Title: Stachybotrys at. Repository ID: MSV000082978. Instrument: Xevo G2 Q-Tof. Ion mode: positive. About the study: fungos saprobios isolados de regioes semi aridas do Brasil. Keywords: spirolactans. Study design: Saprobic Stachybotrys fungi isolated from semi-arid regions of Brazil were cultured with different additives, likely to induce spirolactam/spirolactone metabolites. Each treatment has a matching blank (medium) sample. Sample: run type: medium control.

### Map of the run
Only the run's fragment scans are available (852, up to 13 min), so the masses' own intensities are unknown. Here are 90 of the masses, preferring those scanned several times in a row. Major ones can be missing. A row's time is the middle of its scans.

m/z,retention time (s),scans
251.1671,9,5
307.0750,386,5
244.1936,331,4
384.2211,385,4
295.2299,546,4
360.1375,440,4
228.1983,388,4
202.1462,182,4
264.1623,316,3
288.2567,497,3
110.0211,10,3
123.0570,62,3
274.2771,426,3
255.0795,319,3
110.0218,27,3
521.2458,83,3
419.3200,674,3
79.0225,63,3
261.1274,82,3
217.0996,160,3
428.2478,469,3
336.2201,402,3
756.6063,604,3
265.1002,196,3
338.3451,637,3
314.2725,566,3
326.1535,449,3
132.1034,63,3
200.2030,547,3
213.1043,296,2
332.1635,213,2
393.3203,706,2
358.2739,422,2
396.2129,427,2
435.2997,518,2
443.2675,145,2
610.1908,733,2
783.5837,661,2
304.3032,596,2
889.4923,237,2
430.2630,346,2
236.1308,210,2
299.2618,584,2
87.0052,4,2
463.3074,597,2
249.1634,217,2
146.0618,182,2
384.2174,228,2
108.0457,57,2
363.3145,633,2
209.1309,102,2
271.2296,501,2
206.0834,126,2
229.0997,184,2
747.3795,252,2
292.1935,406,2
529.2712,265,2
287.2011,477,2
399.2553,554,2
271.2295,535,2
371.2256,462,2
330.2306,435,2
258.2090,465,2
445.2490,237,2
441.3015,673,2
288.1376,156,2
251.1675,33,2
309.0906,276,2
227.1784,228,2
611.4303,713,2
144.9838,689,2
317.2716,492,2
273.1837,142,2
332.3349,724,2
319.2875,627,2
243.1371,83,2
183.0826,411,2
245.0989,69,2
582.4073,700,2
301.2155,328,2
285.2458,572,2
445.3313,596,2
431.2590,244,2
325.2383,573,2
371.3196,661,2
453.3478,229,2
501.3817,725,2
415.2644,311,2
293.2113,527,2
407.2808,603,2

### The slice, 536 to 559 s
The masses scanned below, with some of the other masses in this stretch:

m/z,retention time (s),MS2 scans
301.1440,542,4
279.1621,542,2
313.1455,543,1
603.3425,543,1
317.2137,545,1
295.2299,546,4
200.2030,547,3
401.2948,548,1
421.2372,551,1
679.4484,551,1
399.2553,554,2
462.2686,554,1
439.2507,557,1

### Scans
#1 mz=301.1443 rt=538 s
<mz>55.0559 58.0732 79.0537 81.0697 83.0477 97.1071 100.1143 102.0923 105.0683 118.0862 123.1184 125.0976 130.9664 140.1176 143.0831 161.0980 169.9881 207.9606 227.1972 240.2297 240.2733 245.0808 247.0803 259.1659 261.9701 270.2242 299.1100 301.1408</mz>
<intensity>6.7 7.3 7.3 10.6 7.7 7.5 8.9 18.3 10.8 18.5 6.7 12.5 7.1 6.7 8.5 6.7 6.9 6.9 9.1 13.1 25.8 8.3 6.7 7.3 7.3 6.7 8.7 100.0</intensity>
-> Ion formula probably C16H22NaO4+. A better scan would help confirm this.

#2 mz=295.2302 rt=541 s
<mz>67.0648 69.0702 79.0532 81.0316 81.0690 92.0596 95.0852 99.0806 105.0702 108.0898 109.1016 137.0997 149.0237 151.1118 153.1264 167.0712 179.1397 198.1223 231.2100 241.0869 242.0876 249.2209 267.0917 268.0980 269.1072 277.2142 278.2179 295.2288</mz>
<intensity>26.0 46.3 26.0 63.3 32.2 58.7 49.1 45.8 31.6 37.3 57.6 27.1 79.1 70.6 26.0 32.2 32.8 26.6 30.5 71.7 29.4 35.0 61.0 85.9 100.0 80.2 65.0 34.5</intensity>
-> The ion is C18H31O3+. Some main peaks are unassigned, so the spectrum may be mixed.

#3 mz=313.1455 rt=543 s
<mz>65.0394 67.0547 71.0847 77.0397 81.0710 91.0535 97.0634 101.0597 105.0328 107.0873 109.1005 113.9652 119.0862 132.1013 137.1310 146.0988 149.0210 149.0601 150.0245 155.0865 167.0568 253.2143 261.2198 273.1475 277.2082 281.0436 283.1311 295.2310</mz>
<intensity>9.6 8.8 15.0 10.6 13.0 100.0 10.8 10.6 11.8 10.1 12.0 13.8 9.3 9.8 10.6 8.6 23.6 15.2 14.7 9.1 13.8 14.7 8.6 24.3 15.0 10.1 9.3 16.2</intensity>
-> [M+H]+ of C19H20O4; a weak lead is Benzyl butyl phthalate, CCCCOC(=O)c1ccccc1C(=O)OCc1ccccc1 or something close to it. Likely class: Benzene and substituted derivatives.
Annotated peaks: m/z 283.1311 C18H19O3+ (loss of CH2O); m/z 149.0601 C9H9O2+; m/z 119.0862 C9H11+; m/z 109.1005 C8H13+; m/z 105.0328 C7H5O+; m/z 101.0597 C5H9O2+; m/z 91.0535 C7H7+; m/z 71.0847 C5H11+; m/z 67.0547 C5H7+; m/z 65.0394 C5H5+

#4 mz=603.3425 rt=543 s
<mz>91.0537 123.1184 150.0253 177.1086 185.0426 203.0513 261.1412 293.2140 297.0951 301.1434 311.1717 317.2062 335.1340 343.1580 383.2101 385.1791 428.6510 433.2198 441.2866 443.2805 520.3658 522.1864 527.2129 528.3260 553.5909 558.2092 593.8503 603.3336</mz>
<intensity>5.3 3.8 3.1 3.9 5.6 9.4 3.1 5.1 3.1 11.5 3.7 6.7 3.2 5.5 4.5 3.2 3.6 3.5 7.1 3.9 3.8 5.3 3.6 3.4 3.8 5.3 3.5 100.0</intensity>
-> Ion formula probably C28H52NaO12+.

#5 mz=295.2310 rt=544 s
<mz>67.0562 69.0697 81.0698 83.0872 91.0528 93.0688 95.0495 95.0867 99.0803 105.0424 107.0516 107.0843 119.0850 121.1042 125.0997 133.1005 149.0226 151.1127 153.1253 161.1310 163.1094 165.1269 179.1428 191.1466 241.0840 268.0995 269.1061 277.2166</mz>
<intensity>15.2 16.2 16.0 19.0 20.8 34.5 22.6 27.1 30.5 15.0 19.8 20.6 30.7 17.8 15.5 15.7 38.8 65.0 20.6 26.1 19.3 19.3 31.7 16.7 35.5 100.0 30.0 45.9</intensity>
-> The ion is C18H31O3+.

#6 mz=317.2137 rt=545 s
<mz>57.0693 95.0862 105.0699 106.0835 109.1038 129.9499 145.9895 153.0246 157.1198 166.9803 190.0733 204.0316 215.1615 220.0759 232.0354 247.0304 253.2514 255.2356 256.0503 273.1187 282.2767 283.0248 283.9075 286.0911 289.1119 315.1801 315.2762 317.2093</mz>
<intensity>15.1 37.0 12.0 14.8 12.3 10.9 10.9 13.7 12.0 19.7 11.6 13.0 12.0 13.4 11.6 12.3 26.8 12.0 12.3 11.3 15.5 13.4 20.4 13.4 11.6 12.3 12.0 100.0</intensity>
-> Ion formula probably C18H30NaO3+. This ion alone may not settle the call. Some main peaks are unassigned, so the spectrum may be mixed.

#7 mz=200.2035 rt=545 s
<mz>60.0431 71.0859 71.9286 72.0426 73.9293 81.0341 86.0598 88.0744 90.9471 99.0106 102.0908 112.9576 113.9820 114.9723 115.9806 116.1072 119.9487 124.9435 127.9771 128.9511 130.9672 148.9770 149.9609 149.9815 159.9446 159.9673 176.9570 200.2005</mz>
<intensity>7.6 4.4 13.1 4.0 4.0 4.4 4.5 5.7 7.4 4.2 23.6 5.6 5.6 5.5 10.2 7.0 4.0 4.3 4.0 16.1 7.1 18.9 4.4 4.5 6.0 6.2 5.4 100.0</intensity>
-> Ion formula probably C12H26NO+.

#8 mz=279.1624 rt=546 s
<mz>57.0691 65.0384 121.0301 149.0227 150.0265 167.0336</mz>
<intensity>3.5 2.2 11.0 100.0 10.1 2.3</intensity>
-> Ion C16H23O4+, likely [M+H]+ of C16H22O4; structure open. Likely class: Benzene and substituted derivatives.
Annotated peaks: m/z 149.0227 C8H5O3+

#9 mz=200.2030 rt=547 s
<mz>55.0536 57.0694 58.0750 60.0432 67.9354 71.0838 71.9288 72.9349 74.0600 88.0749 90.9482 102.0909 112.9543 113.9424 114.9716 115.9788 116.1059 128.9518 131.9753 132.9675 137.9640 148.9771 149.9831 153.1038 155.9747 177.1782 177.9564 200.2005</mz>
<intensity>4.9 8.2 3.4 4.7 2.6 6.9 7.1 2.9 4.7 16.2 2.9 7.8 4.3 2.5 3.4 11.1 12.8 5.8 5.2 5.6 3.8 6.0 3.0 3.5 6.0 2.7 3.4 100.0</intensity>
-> Ion C12H26NO+, likely [M+H]+ of C12H25NO; structure open.

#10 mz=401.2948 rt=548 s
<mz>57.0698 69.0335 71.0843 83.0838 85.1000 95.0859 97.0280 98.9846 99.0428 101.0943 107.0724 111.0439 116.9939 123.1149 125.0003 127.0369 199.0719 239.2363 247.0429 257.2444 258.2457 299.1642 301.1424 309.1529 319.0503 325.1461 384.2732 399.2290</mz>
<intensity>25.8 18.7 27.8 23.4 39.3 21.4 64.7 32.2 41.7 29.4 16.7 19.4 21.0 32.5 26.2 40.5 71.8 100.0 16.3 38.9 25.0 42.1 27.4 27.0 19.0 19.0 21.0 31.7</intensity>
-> Precursor loses C6H10O5 to 239.2363. Fragments with one fitting formula: 95.0859 C7H11+, 85.1000 C6H13+, 71.0843 C5H11+, 57.0698 C4H9+. No formula scored well. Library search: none.

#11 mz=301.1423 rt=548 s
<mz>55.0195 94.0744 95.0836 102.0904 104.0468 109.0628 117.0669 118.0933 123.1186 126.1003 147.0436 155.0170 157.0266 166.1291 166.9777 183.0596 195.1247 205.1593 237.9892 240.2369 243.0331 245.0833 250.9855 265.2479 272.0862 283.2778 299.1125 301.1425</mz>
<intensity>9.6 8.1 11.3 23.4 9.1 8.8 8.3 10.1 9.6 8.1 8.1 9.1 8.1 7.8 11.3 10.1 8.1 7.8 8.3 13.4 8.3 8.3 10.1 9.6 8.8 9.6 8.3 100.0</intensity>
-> Elutes with scan 8, and the two masses fit one molecule, C16H22O4, as [M+H]+ there and [M+Na]+ here. So this ion is probably C16H22NaO4+.

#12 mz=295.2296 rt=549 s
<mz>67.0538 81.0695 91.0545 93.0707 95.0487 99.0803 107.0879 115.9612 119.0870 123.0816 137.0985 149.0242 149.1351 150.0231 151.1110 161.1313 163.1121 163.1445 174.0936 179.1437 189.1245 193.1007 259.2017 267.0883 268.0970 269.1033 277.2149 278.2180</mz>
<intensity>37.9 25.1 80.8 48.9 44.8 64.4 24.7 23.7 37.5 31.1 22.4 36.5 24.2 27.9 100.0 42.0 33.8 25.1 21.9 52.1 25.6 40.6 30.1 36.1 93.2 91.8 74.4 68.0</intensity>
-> The ion is C18H31O3+.

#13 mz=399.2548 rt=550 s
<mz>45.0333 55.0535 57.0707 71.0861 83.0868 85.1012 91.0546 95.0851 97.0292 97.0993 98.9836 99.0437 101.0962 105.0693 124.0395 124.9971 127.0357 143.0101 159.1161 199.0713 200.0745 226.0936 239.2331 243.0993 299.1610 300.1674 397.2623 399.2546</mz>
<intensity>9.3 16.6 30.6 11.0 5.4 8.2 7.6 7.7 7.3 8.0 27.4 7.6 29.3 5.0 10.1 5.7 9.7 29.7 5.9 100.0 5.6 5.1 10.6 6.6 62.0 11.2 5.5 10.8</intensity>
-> Tentatively Tri(butoxyethyl)phosphate, CCCCOCCOP(=O)(OCCOCCCC)OCCOCCCC (C18H39O7P, [M+H]+).
Annotated peaks: m/z 299.1610 C12H28O6P+; m/z 243.0993 C8H20O6P+; m/z 199.0713 C6H16O5P+; m/z 159.1161 C12H15+; m/z 143.0101 C2H8O5P+; m/z 105.0693 C8H9+; m/z 101.0962 C6H13O+; m/z 99.0437 C5H7O2+; m/z 98.9836 H4O4P+; m/z 97.0292 C5H5O2+; m/z 95.0851 C7H11+; m/z 91.0546 C7H7+; m/z 85.1012 C6H13+; m/z 71.0861 C5H11+; m/z 57.0707 C4H9+; m/z 55.0535 C4H7+; m/z 45.0333 C2H5O+
Structure candidates for C18H39O7P [M+H]+, most likely first: Tri(butoxyethyl)phosphate, CCCCOCCOP(=O)(OCCOCCCC)OCCOCCCC 0.58; tris[1-(2-methylpropoxy)ethyl] phosphate, CC(C)COC(C)OP(=O)(OC(C)OCC(C)C)OC(C)OCC(C)C 0.06; tris(2-butan-2-yloxyethyl) phosphate, CCC(C)OCCOP(=O)(OCCOC(C)CC)OCCOC(C)CC 0.04; none of these 0.32

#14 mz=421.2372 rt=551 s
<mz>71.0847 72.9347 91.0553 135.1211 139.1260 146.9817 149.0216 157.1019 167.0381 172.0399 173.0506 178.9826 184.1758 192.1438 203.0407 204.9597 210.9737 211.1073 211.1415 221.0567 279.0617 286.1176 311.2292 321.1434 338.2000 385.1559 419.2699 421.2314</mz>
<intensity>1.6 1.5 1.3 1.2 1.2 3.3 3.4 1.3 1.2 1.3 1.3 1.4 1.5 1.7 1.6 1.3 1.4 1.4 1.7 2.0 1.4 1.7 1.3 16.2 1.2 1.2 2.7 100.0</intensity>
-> Comes out with scan 13, and the two masses fit one molecule, C18H39O7P, as [M+H]+ there and [M+Na]+ here. Tentatively Tri(butoxyethyl)phosphate, CCCCOCCOP(=O)(OCCOCCCC)OCCOCCCC (C18H39O7P, [M+Na]+). Likely class: Organic phosphoric acids and derivatives.
Annotated peaks: m/z 421.2314 C18H39NaO7P+ (precursor); m/z 321.1434 C12H27NaO6P+; m/z 279.0617 C8H17NaO7P+; m/z 157.1019 C12H13+; m/z 146.9817 C2H5NaO4P+; m/z 71.0847 C5H11+
Structure candidates for C18H39O7P [M+Na]+, most likely first: Tri(butoxyethyl)phosphate, CCCCOCCOP(=O)(OCCOCCCC)OCCOCCCC 0.78; none of these 0.22

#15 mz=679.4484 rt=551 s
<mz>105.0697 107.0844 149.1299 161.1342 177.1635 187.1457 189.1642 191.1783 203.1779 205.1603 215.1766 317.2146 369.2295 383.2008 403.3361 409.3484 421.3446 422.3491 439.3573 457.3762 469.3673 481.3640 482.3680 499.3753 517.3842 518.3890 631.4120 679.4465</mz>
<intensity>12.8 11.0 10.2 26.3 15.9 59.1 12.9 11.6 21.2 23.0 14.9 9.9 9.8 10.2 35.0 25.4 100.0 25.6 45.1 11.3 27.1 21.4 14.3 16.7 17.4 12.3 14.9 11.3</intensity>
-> Ion C38H63O10+, likely [M+H]+ of C38H62O10; structure open.
Annotated peaks: m/z 679.4465 C38H63O10+ (precursor); m/z 517.3842 C32H53O5+; m/z 499.3753 C32H51O4+; m/z 481.3640 C32H49O3+; m/z 469.3673 C31H49O3+; m/z 439.3573 C30H47O2+; m/z 421.3446 C30H45O+; m/z 409.3484 C29H45O+; m/z 203.1779 C15H23+; m/z 191.1783 C14H23+; m/z 189.1642 C14H21+; m/z 177.1635 C13H21+; m/z 107.0844 C8H11+; m/z 105.0697 C8H9+

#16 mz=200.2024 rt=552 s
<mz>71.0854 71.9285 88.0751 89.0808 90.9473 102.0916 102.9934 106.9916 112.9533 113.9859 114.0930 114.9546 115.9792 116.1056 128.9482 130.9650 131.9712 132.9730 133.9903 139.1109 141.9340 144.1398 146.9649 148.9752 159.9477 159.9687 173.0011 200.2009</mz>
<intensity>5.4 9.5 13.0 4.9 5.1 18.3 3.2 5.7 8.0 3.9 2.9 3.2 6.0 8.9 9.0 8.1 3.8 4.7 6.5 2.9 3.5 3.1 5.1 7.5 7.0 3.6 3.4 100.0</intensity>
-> Ion C12H26NO+, likely [M+H]+ of C12H25NO; structure open.

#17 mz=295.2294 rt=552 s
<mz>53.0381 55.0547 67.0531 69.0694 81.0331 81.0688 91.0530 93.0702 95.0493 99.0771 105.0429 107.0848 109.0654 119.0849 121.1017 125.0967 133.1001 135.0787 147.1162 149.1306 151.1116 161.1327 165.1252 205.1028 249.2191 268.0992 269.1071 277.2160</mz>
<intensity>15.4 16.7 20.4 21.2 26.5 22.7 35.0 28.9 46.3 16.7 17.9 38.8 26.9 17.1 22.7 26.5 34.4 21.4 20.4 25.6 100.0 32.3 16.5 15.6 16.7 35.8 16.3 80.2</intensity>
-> A weak lead: FA 18:3;O, C18H30O3, [M+H]+.
Annotated peaks: m/z 277.2160 C18H29O2+ (loss of H2O); m/z 249.2191 C17H29O+ (loss of CH2O2); m/z 161.1327 C12H17+; m/z 151.1116 C10H15O+; m/z 147.1162 C11H15+; m/z 133.1001 C10H13+; m/z 125.0967 C8H13O+; m/z 121.1017 C9H13+; m/z 119.0849 C9H11+; m/z 109.0654 C7H9O+; m/z 107.0848 C8H11+; m/z 95.0493 C6H7O+; m/z 93.0702 C7H9+; m/z 91.0530 C7H7+; m/z 81.0688 C6H9+; m/z 81.0331 C5H5O+; m/z 69.0694 C5H9+; m/z 67.0531 C5H7+; m/z 55.0547 C4H7+; m/z 53.0381 C4H5+

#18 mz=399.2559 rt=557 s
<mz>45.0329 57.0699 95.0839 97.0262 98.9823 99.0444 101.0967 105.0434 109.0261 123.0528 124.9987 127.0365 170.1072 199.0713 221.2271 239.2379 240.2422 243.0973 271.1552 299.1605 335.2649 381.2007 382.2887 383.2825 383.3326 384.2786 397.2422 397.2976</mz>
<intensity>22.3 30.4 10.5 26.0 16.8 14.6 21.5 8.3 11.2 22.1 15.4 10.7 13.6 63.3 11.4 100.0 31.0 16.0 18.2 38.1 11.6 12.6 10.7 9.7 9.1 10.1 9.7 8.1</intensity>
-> Tentatively Tri(butoxyethyl)phosphate, CCCCOCCOP(=O)(OCCOCCCC)OCCOCCCC (C18H39O7P, [M+H]+). Likely class: Organic phosphoric acids and derivatives.
Annotated peaks: m/z 299.1605 C12H28O6P+; m/z 243.0973 C8H20O6P+; m/z 239.2379 C16H31O+; m/z 221.2271 C16H29+; m/z 199.0713 C6H16O5P+; m/z 124.9987 C2H6O4P+; m/z 101.0967 C6H13O+; m/z 99.0444 C5H7O2+; m/z 57.0699 C4H9+; m/z 45.0329 C2H5O+
Structure candidates for C18H39O7P [M+H]+, most likely first: Tri(butoxyethyl)phosphate, CCCCOCCOP(=O)(OCCOCCCC)OCCOCCCC 0.58; tris[1-(2-methylpropoxy)ethyl] phosphate, CC(C)COC(C)OP(=O)(OC(C)OCC(C)C)OC(C)OCC(C)C 0.04; none of these 0.38

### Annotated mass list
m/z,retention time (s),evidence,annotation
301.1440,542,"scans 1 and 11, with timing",probably [M+Na]+ of the molecule that gives 279.1621 (C16H22O4)
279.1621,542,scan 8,probably C16H22O4 [M+H]+
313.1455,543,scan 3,"tentatively Benzyl butyl phthalate or an isomer, C19H20O4 [M+H]+, usually a lab contaminant"
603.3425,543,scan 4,tentatively C28H52NaO12+
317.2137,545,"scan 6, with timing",probably [M+Na]+ of the molecule that gives 295.2299 (tentatively FA 18:3;O)
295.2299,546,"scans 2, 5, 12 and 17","tentatively FA 18:3;O, C18H30O3 [M+H]+"
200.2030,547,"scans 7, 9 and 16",probably C12H25NO [M+H]+
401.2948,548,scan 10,unlabelled
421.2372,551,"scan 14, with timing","probably [M+Na]+ of the molecule that gives 399.2553 (tentatively Tri(butoxyethyl)phosphate), usually a lab contaminant"
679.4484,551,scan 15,probably C38H62O10 [M+H]+
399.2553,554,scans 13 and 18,"tentatively Tri(butoxyethyl)phosphate, C18H39O7P [M+H]+, usually a lab contaminant"
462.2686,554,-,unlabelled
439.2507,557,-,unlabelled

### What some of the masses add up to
- At 542 s, 2 masses probably come from one molecule, C16H22O4: 279.1621 [M+H]+ and 301.1440 [M+Na]+.
- At 546 s, 2 masses probably come from one molecule, tentatively FA 18:3;O (C18H30O3): 295.2299 [M+H]+ and 317.2137 [M+Na]+.
- At 554 s, 2 masses probably come from one molecule, tentatively Tri(butoxyethyl)phosphate (C18H39O7P), usually a lab contaminant: 399.2553 [M+H]+ and 421.2372 [M+Na]+.